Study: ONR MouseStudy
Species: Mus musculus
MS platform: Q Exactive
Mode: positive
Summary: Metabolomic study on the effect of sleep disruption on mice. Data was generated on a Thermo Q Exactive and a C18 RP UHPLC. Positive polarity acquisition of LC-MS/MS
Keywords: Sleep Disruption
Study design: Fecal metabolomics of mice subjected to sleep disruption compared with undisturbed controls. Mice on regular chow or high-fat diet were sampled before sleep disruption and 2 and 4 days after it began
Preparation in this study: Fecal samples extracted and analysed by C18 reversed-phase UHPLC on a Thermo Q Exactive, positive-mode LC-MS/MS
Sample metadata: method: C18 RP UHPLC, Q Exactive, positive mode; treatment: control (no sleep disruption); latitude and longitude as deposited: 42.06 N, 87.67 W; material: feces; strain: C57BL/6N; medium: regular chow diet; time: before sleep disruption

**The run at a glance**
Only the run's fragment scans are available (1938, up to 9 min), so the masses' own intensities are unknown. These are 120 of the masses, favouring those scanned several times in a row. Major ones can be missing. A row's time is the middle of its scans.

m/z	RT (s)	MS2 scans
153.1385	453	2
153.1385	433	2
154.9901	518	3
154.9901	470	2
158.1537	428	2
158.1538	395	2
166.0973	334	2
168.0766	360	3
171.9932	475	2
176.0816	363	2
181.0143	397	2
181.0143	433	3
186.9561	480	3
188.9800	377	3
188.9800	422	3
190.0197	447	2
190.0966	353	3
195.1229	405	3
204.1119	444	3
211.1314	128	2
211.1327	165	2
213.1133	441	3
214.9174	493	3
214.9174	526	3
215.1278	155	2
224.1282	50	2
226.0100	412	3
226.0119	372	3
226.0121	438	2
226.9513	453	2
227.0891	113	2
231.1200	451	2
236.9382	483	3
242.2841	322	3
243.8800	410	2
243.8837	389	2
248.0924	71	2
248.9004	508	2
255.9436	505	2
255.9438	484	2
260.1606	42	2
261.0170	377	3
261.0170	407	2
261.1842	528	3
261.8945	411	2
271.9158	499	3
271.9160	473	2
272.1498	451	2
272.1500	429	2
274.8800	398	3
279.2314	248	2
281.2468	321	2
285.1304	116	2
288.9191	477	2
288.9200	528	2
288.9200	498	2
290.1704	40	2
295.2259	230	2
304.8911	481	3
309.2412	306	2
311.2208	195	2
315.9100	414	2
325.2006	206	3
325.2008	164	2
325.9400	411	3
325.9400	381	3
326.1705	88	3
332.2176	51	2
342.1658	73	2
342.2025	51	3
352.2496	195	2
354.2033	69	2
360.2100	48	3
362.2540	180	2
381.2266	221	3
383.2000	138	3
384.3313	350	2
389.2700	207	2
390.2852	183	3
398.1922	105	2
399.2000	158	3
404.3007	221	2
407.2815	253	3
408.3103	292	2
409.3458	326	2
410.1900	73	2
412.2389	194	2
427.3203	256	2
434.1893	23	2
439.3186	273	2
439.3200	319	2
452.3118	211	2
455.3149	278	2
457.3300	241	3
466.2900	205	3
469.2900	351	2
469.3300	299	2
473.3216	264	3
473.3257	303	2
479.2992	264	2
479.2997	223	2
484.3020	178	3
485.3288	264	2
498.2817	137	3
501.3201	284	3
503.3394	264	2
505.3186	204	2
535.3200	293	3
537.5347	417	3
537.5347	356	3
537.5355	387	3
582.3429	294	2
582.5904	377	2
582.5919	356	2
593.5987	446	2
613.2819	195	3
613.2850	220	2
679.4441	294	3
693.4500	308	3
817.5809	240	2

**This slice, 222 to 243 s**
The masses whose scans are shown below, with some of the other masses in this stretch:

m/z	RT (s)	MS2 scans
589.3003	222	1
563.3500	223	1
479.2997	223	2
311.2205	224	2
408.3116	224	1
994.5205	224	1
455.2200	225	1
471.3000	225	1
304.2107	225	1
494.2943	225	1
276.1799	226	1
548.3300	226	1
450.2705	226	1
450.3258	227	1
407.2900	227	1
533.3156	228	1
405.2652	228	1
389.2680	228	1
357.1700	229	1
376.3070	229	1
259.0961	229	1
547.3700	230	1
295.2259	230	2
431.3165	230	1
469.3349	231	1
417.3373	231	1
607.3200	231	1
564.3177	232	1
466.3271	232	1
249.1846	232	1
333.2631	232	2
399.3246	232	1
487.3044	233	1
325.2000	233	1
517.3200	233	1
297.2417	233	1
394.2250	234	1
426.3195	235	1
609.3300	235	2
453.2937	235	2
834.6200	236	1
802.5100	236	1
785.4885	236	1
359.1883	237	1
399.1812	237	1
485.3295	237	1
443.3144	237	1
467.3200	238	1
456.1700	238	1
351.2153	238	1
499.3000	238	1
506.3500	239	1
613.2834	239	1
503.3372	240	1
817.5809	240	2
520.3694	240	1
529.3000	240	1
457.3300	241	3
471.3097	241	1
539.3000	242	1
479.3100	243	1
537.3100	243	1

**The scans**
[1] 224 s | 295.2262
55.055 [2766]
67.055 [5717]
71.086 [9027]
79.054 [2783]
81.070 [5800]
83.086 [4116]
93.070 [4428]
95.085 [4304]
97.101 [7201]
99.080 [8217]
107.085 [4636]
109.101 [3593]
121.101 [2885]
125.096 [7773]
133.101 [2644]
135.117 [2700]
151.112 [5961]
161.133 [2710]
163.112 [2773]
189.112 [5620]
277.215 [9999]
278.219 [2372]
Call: Ion C18H31O3+, likely [M+H]+ of C18H30O3; structure open. Likely class: Fatty Acyls.
Peak formulas, by exact mass:
55.055 C4H7+
67.055 C5H7+
71.086 C5H11+
79.054 C6H7+
81.070 C6H9+
83.086 C6H11+
93.070 C7H9+
95.085 C7H11+
97.101 C7H13+ (loss of C11H18O3)
99.080 C6H11O+ (loss of C12H20O2)
107.085 C8H11+ (loss of C10H20O3)
109.101 C8H13+ (loss of C10H18O3)
125.096 C8H13O+ (loss of C10H18O2)
135.117 C10H15+ (loss of C8H16O3)
151.112 C10H15O+ (loss of C8H16O2)
161.133 C12H17+ (loss of C6H14O3)
163.112 C11H15O+ (loss of C7H16O2)
277.215 C18H29O2+ (loss of H2O)

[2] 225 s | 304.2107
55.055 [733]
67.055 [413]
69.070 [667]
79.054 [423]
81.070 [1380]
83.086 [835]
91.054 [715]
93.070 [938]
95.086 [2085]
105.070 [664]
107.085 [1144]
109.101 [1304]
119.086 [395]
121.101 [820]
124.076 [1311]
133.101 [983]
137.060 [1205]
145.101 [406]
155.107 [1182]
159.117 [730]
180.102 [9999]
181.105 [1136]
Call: Small ions: 159.117 C12H15+, 109.101 C8H13+, 107.085 C8H11+, 105.070 C8H9+, 95.086 C7H11+, 93.070 C7H9+, 91.054 C7H7+, 83.086 C6H11+, 81.070 C6H9+, 69.070 C5H9+, 55.055 C4H7+. Formula candidates: C15H30NO5+, score 0.28. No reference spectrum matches.

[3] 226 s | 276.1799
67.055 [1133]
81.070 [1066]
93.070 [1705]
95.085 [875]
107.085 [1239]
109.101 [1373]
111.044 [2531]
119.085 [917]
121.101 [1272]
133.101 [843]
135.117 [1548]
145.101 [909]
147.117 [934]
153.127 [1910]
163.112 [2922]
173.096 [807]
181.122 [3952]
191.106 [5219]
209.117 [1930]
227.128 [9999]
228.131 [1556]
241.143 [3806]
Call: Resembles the [M+NH4]+ spectrum of 4-Oxododecanedioic acid (O=C(O)CCCCCCCC(=O)CCC(=O)O, m/z 262.1649); the precursor differs by +CH2. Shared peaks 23, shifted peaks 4. Formula C13H22O5, [M+NH4]+. The scaffold is a hypothesis.
Peak formulas, by exact mass:
93.070 C7H9+
95.085 C7H11+ (loss of C6H15NO5)
107.085 C8H11+
109.101 C8H13+ (loss of C5H13NO5)
111.044 C6H7O2+
119.085 C9H11+
135.117 C10H15+
145.101 C11H13+
147.117 C11H15+
153.127 C10H17O+ (loss of C3H9NO4)
163.112 C11H15O+
173.096 C12H13O+
181.122 C11H17O2+
191.106 C12H15O2+
209.117 C12H17O3+
227.128 C12H19O4+
241.143 C13H21O4+ (loss of H2O + NH3)

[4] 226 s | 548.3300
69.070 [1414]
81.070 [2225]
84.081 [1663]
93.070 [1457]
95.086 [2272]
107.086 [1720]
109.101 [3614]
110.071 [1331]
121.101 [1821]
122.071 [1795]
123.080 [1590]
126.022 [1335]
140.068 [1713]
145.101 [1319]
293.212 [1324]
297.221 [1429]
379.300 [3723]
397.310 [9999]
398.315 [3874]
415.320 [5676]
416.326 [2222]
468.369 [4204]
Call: Small ions: 145.101 C11H13+, 110.071 C5H8N3+, 109.101 C8H13+, 107.086 C8H11+, 95.086 C7H11+, 93.070 C7H9+, 84.081 C5H10N+, 81.070 C6H9+, 69.070 C5H9+. Often a marker: 84.081 (lysine or pipecolate immonium); isomers are possible. No formula scored well. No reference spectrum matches.

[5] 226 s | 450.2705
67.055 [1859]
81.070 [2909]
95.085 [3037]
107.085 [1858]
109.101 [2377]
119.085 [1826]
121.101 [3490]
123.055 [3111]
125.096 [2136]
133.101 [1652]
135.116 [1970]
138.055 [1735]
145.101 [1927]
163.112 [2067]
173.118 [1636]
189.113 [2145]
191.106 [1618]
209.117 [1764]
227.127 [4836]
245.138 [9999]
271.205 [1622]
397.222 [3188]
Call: Ion C21H40NO9+, likely [M+NH4]+ of C21H36O9; structure open.
Peak formulas, by exact mass:
67.055 C5H7+
81.070 C6H9+
95.085 C7H11+
107.085 C8H11+
109.101 C8H13+
119.085 C9H11+
125.096 C8H13O+
135.116 C10H15+
145.101 C11H13+
163.112 C11H15O+
173.118 C9H17O3+
189.113 C9H17O4+
191.106 C12H15O2+
209.117 C12H17O3+
227.127 C12H19O4+
245.138 C12H21O5+
271.205 C19H27O+
397.222 C21H33O7+ (loss of 2 H2O + NH3)

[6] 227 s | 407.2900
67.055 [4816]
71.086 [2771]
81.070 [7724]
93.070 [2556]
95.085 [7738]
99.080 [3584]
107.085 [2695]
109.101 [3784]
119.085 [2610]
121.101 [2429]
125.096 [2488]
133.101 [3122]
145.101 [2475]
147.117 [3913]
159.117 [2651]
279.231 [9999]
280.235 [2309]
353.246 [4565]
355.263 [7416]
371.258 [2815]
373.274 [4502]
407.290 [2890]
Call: Small ions: 159.117 C12H15+, 147.117 C11H15+, 145.101 C11H13+, 119.085 C9H11+, 109.101 C8H13+, 107.085 C8H11+, 95.085 C7H11+, 93.070 C7H9+, 81.070 C6H9+, 71.086 C5H11+, 67.055 C5H7+. Formula candidates: C23H39N2O4+, score 0.24. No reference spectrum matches.

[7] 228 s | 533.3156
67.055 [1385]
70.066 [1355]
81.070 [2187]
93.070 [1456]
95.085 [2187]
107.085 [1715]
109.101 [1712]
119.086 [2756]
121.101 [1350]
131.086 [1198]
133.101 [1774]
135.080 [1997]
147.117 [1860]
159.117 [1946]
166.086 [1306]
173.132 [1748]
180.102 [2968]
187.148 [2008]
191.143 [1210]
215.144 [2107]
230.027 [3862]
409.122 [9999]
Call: Small ions: 173.132 C13H17+, 159.117 C12H15+, 147.117 C11H15+, 131.086 C10H11+, 119.086 C9H11+, 109.101 C8H13+, 107.085 C8H11+, 95.085 C7H11+, 93.070 C7H9+, 81.070 C6H9+, 70.066 C4H8N+, 67.055 C5H7+. No formula scored well. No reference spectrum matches.

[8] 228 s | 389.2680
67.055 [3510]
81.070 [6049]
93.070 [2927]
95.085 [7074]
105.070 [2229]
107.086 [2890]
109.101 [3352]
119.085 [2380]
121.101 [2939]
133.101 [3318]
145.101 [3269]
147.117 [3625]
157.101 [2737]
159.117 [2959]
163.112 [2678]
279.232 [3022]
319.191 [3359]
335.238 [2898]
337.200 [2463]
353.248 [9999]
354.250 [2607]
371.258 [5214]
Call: Neutral losses: H2O to 371.258, 2 H2O to 353.248, 3 H2O to 335.238. Small ions: 159.117 C12H15+, 157.101 C12H13+, 147.117 C11H15+, 145.101 C11H13+, 119.085 C9H11+, 109.101 C8H13+, 107.086 C8H11+, 105.070 C8H9+, 95.085 C7H11+, 93.070 C7H9+, 81.070 C6H9+, 67.055 C5H7+. No formula scored well. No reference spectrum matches.

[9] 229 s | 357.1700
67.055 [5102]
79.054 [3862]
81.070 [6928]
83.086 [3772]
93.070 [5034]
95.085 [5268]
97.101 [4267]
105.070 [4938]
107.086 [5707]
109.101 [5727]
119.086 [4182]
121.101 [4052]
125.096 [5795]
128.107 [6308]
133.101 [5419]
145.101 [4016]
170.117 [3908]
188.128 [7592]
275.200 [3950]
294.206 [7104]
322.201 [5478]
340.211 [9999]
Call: Small ions: 145.101 C11H13+, 119.086 C9H11+, 109.101 C8H13+, 107.086 C8H11+, 105.070 C8H9+, 97.101 C7H13+, 95.085 C7H11+, 93.070 C7H9+, 83.086 C6H11+, 81.070 C6H9+, 79.054 C6H7+, 67.055 C5H7+. No formula scored well. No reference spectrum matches.

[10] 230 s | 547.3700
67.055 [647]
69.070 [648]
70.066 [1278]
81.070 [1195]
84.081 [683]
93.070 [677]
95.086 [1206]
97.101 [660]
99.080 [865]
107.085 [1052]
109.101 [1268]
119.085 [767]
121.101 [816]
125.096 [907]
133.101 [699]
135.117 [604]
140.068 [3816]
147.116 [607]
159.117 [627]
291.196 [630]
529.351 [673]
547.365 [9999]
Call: Small ions: 159.117 C12H15+, 147.116 C11H15+, 135.117 C10H15+, 119.085 C9H11+, 109.101 C8H13+, 107.085 C8H11+, 97.101 C7H13+, 95.086 C7H11+, 93.070 C7H9+, 84.081 C5H10N+, 81.070 C6H9+, 70.066 C4H8N+, 69.070 C5H9+, 67.055 C5H7+. Often a marker: 84.081 (lysine or pipecolate immonium), 70.066 (proline immonium); isomers are possible. No formula scored well. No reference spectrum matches.

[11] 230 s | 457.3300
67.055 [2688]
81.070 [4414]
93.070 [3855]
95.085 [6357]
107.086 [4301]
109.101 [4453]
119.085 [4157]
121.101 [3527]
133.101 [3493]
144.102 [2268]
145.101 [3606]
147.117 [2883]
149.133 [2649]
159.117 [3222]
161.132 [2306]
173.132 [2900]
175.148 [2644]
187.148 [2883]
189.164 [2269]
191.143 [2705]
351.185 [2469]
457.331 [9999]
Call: Small ions: 173.132 C13H17+, 161.132 C12H17+, 159.117 C12H15+, 149.133 C11H17+, 147.117 C11H15+, 145.101 C11H13+, 119.085 C9H11+, 109.101 C8H13+, 107.086 C8H11+, 95.085 C7H11+, 93.070 C7H9+, 81.070 C6H9+, 67.055 C5H7+. No formula scored well. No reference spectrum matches.

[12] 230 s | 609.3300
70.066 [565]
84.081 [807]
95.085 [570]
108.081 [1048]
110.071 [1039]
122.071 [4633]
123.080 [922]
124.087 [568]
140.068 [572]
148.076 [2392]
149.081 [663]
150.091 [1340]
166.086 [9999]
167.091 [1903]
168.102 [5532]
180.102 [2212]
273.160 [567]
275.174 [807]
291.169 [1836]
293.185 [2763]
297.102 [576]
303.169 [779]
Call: Ion formula probably C33H45N4O7+. A better scan would help confirm this.
Peak formulas, by exact mass:
70.066 C4H8N+
84.081 C5H10N+
95.085 C7H11+
108.081 C7H10N+
110.071 C5H8N3+
122.071 C6H8N3+
123.080 C8H11O+
124.087 C6H10N3+
148.076 C9H10NO+
150.091 C9H12NO+
166.086 C9H12NO2+
168.102 C9H14NO2+
180.102 C10H14NO2+
273.160 C16H21N2O2+
275.174 C16H23N2O2+
291.169 C16H23N2O3+
293.185 C16H25N2O3+
297.102 C20H13N2O+
303.169 C17H23N2O3+

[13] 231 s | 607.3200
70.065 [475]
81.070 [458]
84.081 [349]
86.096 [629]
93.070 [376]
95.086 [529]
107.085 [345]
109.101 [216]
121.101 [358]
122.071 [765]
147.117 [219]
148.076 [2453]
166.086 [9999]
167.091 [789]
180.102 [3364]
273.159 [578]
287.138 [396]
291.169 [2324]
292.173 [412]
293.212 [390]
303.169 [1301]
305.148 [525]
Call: Small ions: 122.071 C6H8N3+, 95.086 C7H11+, 86.096 C5H12N+. No formula scored well. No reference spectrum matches.

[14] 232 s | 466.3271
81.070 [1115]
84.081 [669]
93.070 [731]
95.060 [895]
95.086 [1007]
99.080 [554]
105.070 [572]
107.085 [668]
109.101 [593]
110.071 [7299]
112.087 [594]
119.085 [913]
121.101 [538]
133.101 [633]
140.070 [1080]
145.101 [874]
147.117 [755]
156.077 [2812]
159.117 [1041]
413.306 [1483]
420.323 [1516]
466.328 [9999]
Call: Ion formula probably C25H44N3O5+.
Ranked candidates for C25H43N3O5 [M+H]+:
O=C(O)CCCCCCCCCCCCCCCCCC(=O)NC(Cc1cnc[nH]1)C(=O)O (in silico), p=0.10
not listed, p=0.90
Peak formulas, by exact mass:
81.070 C6H9+
84.081 C5H10N+
93.070 C7H9+
95.060 C5H7N2+
95.086 C7H11+
99.080 C6H11O+
105.070 C8H9+
107.085 C8H11+
109.101 C8H13+
110.071 C5H8N3+
112.087 C5H10N3+
119.085 C9H11+
140.070 C7H10NO2+
145.101 C11H13+
147.117 C11H15+
156.077 C6H10N3O2+
159.117 C12H15+
413.306 C25H39N3O2+•
420.323 C24H42N3O3+ (loss of CH2O2)
466.328 C25H44N3O5+ (precursor)

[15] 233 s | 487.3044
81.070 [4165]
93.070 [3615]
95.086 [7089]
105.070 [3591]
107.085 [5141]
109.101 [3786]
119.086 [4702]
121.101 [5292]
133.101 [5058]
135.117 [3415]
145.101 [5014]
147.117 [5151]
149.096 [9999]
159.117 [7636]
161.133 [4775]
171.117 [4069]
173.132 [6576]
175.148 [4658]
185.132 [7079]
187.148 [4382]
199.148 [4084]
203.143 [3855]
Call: The ion is C29H43O6+.
Peak formulas, by exact mass:
81.070 C6H9+
93.070 C7H9+
95.086 C7H11+
105.070 C8H9+
107.085 C8H11+
109.101 C8H13+
119.086 C9H11+
135.117 C10H15+
145.101 C11H13+
147.117 C11H15+
149.096 C10H13O+
159.117 C12H15+
161.133 C12H17+
171.117 C13H15+
173.132 C13H17+
175.148 C13H19+
185.132 C14H17+
187.148 C14H19+
199.148 C15H19+
203.143 C14H19O+

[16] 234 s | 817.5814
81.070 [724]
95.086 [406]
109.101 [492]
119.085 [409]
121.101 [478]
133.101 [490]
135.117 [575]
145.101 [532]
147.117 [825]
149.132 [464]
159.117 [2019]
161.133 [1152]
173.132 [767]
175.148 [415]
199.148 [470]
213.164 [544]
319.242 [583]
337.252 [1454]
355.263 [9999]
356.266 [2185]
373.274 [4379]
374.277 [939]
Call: The ion is C48H81O10+. Likely class: Steroids and steroid derivatives.
Peak formulas, by exact mass:
81.070 C6H9+
95.086 C7H11+
109.101 C8H13+
119.085 C9H11+
135.117 C10H15+
145.101 C11H13+
147.117 C11H15+
149.132 C11H17+
159.117 C12H15+
161.133 C12H17+
173.132 C13H17+
175.148 C13H19+
199.148 C15H19+
213.164 C16H21+
319.242 C24H31+
337.252 C24H33O+
355.263 C24H35O2+
373.274 C24H37O3+

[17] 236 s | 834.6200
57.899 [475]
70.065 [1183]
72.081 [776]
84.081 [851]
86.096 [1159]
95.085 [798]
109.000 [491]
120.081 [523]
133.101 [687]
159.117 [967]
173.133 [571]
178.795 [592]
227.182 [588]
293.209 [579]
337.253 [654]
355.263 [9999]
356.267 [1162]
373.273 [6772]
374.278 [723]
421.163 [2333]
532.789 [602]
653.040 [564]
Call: Small ions: 173.133 C13H17+, 159.117 C12H15+, 120.081 C8H10N+, 95.085 C7H11+, 86.096 C5H12N+, 84.081 C5H10N+, 72.081 C4H10N+, 70.065 C4H8N+. No formula scored well. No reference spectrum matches.

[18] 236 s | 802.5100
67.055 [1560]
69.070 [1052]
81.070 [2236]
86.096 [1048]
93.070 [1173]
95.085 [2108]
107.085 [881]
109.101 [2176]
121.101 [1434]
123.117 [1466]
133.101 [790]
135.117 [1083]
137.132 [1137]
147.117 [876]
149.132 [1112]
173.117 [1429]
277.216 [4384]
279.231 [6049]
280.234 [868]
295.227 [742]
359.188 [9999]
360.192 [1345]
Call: Small ions: 149.132 C11H17+, 147.117 C11H15+, 137.132 C10H17+, 135.117 C10H15+, 123.117 C9H15+, 109.101 C8H13+, 107.085 C8H11+, 95.085 C7H11+, 93.070 C7H9+, 86.096 C5H12N+, 81.070 C6H9+, 69.070 C5H9+, 67.055 C5H7+. No formula scored well. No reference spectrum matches.

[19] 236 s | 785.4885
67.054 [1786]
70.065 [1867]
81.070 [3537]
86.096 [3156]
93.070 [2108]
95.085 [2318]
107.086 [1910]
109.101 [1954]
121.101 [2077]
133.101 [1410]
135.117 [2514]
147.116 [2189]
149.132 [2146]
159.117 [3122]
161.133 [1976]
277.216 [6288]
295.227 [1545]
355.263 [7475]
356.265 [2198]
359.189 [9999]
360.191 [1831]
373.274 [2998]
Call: Small ions: 161.133 C12H17+, 159.117 C12H15+, 149.132 C11H17+, 147.116 C11H15+, 135.117 C10H15+, 109.101 C8H13+, 107.086 C8H11+, 95.085 C7H11+, 93.070 C7H9+, 86.096 C5H12N+, 81.070 C6H9+, 70.065 C4H8N+, 67.054 C5H7+. Often a marker: 86.096 (leucine or isoleucine immonium), 70.065 (proline immonium); isomers are possible. No formula scored well. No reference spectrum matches.

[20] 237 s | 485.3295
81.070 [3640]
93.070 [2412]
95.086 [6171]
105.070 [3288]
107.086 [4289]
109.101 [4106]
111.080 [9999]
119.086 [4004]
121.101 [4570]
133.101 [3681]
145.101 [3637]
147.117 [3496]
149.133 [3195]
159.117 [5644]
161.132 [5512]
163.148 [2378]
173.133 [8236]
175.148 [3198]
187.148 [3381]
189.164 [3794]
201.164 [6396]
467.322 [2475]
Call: Small ions: 173.133 C13H17+, 163.148 C12H19+, 161.132 C12H17+, 159.117 C12H15+, 149.133 C11H17+, 147.117 C11H15+, 145.101 C11H13+, 119.086 C9H11+, 109.101 C8H13+, 107.086 C8H11+, 105.070 C8H9+, 95.086 C7H11+, 93.070 C7H9+, 81.070 C6H9+. No formula scored well. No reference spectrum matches.

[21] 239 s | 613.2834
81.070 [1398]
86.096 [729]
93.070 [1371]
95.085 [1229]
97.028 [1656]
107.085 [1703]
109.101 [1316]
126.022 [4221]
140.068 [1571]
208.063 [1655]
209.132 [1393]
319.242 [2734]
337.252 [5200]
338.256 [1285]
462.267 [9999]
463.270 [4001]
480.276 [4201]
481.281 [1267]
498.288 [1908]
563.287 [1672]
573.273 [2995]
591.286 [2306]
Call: Tentatively 3-Sulfocholyltaurine, CC(CCC(=O)NCCS(=O)(=O)O)C1CCC2C3C(O)CC4CC(OS(=O)(=O)O)CCC4(C)C3CC(O)C12C or a related isomer (C26H45NO10S2, [M+NH4]+). Likely class: Steroids and steroid derivatives.
Ranked candidates for C26H45NO10S2 [M+NH4]+:
3-Sulfocholyltaurine, CC(CCC(=O)NCCS(=O)(=O)O)C1CCC2C3C(O)CC4CC(OS(=O)(=O)O)CCC4(C)C3CC(O)C12C, p=0.27
CC(CCC(=O)NCCS(=O)(=O)O)C1CCC2C3C(OS(=O)(=O)O)CC4CC(O)CCC4(C)C3CC(O)C12C, p=0.14
CC(CCC(=O)NCCS(=O)(=O)O)C1CCC2C3C(O)CC4CC(O)CCC4(C)C3CC(OS(=O)(=O)O)C12C (in silico), p=0.03
not listed, p=0.56
Peak formulas, by exact mass:
81.070 C6H9+
86.096 C5H12N+
93.070 C7H9+
95.085 C7H11+
97.028 C5H5O2+
107.085 C8H11+
109.101 C8H13+
126.022 C2H8NO3S+
573.273 C25H49O10S2+ (loss of CN2)

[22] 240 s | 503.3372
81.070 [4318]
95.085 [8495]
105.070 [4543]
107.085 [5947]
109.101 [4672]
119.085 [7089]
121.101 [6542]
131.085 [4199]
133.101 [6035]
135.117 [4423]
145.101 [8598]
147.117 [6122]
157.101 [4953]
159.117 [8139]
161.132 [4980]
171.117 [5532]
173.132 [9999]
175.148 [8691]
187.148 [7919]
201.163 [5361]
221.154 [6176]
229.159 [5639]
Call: Tentatively ilexgeninA, CC1CCC2(C(=O)O)CCC3(C)C(=CCC4C5(C)CCC(O)C(C)(C(=O)O)C5CCC43C)C2C1(C)O or a related isomer (C30H46O6, [M+H]+).
Peak formulas, by exact mass:
81.070 C6H9+
95.085 C7H11+
105.070 C8H9+
107.085 C8H11+
109.101 C8H13+
119.085 C9H11+
131.085 C10H11+
135.117 C10H15+
145.101 C11H13+
147.117 C11H15+
157.101 C12H13+
159.117 C12H15+
161.132 C12H17+
171.117 C13H15+
173.132 C13H17+
175.148 C13H19+
187.148 C14H19+
201.163 C15H21+
221.154 C14H21O2+
229.159 C16H21O+

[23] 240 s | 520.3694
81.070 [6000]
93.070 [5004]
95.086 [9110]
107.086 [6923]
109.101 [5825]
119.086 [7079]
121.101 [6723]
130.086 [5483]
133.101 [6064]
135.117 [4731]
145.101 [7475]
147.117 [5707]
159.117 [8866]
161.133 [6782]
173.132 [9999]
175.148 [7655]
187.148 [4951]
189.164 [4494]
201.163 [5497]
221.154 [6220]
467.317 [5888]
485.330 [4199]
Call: Small ions: 173.132 C13H17+, 161.133 C12H17+, 159.117 C12H15+, 147.117 C11H15+, 145.101 C11H13+, 135.117 C10H15+, 119.086 C9H11+, 109.101 C8H13+, 107.086 C8H11+, 95.086 C7H11+, 93.070 C7H9+, 81.070 C6H9+. No formula scored well. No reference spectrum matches.

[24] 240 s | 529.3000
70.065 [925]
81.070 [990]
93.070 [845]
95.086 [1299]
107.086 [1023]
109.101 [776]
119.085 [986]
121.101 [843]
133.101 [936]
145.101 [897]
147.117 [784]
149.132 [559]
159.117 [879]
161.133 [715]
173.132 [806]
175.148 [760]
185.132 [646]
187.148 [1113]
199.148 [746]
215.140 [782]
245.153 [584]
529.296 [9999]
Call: Small ions: 173.132 C13H17+, 161.133 C12H17+, 159.117 C12H15+, 149.132 C11H17+, 147.117 C11H15+, 145.101 C11H13+, 119.085 C9H11+, 109.101 C8H13+, 107.086 C8H11+, 95.086 C7H11+, 93.070 C7H9+, 81.070 C6H9+, 70.065 C4H8N+. Often a marker: 70.065 (proline immonium); isomers are possible. No formula scored well. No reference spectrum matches.

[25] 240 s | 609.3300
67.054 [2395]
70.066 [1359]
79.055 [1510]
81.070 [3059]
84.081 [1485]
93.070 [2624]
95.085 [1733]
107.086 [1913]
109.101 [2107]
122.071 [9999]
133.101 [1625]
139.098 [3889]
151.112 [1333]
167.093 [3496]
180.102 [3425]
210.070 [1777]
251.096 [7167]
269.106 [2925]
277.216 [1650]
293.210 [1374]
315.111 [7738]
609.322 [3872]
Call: Ion formula probably C33H45N4O7+. A better scan would help confirm this.
Peak formulas, by exact mass:
67.054 C5H7+
70.066 C4H8N+
79.055 C6H7+
81.070 C6H9+
84.081 C5H10N+
93.070 C7H9+
95.085 C7H11+
107.086 C8H11+
109.101 C8H13+
122.071 C6H8N3+
139.098 C6H11N4+
151.112 C10H15O+
167.093 C7H11N4O+
180.102 C10H14NO2+
269.106 C19H13N2+
277.216 C18H29O2+
293.210 C18H29O3+
315.111 C20H15N2O2+
609.322 C33H45N4O7+ (precursor)

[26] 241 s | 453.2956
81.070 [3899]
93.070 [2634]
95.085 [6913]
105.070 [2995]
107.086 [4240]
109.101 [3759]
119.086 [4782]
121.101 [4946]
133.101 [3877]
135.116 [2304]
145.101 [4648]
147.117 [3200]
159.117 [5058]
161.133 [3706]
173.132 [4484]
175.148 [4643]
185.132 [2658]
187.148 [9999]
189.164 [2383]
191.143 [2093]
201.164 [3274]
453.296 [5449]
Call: Formula candidates: C24H41N2O6+, score 0.73. Top candidate: [M+H]+ of C24H40N2O6. Under C24H41N2O6+: peaks explained: 201.164 C15H21+, 191.143 C13H19O+, 189.164 C14H21+, 187.148 C14H19+, 185.132 C14H17+, 175.148 C13H19+, 173.132 C13H17+, 161.133 C12H17+, 159.117 C12H15+, 147.117 C11H15+, 145.101 C11H13+, 135.116 C10H15+, 119.086 C9H11+, 109.101 C8H13+, 107.086 C8H11+, 105.070 C8H9+, 95.085 C7H11+, 93.070 C7H9+, 81.070 C6H9+. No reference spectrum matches.

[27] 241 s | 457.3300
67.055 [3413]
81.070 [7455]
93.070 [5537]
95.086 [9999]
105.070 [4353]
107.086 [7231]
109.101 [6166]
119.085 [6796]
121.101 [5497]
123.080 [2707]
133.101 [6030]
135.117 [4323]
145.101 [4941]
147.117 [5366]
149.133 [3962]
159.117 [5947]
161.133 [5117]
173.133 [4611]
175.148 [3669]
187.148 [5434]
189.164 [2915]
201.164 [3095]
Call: Small ions: 173.133 C13H17+, 161.133 C12H17+, 159.117 C12H15+, 149.133 C11H17+, 147.117 C11H15+, 145.101 C11H13+, 135.117 C10H15+, 119.085 C9H11+, 109.101 C8H13+, 107.086 C8H11+, 105.070 C8H9+, 95.086 C7H11+, 93.070 C7H9+, 81.070 C6H9+, 67.055 C5H7+. No formula scored well. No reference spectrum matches.

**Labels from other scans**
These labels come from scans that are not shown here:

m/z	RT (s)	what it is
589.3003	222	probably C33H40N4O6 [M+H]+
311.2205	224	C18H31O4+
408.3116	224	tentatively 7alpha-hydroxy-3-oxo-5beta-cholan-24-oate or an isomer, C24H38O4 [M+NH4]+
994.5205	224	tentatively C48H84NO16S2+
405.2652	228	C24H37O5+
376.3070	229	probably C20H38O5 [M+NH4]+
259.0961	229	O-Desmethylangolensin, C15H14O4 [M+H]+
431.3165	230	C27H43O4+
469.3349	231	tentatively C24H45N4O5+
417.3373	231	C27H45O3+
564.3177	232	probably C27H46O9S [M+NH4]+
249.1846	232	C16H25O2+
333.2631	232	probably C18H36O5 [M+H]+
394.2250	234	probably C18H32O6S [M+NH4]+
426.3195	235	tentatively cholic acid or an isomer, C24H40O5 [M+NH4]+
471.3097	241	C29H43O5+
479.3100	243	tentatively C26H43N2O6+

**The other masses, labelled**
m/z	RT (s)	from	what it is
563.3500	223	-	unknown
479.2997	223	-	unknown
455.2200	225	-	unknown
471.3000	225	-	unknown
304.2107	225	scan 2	unknown
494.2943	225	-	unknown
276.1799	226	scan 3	probably C13H22O5 [M+NH4]+
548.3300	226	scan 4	unknown
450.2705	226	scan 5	probably C21H36O9 [M+NH4]+
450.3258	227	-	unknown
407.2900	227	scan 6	unknown
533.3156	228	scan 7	unknown
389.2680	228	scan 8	unknown
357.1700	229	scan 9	unknown
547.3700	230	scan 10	unknown
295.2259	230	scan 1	probably C18H30O3 [M+H]+
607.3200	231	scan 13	unknown
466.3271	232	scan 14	tentatively C25H44N3O5+
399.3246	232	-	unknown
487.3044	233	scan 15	C29H43O6+
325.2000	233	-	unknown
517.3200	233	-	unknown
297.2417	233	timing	probably [M+H-2H2O]+ of the molecule that gives 333.2631 (C18H36O5)
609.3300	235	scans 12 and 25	tentatively C33H45N4O7+
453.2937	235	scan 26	unknown
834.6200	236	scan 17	unknown
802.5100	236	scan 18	unknown
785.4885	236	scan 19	unknown
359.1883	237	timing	probably [M+H-H2O]+ of the molecule that gives 394.2250 (C18H32O6S)
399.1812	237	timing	probably [M+Na]+ of the molecule that gives 394.2250 (C18H32O6S)
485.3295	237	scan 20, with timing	probably [M+H-H2O]+ of the molecule that gives 503.3372 (tentatively ilexgeninA or an isomer)
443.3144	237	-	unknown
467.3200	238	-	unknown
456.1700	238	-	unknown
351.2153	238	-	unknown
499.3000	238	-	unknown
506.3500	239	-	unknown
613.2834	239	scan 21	tentatively 3-Sulfocholyltaurine or an isomer, C26H45NO10S2 [M+NH4]+
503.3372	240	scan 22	tentatively ilexgeninA or an isomer, C30H46O6 [M+H]+
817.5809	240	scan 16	C48H81O10+
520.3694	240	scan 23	unknown
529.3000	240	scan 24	unknown
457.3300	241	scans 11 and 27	unknown
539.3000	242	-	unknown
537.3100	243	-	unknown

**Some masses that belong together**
- At 232 s, 2 masses probably come from one molecule, C18H36O5: 333.2631 [M+H]+ and 297.2417 [M+H-2H2O]+.
- At 234 s, 3 masses probably come from one molecule, C18H32O6S: 394.2250 [M+NH4]+, 399.1812 [M+Na]+ and 359.1883 [M+H-H2O]+.
- At 240 s, 2 masses probably come from one molecule, tentatively ilexgeninA or an isomer (C30H46O6): 503.3372 [M+H]+ and 485.3295 [M+H-H2O]+.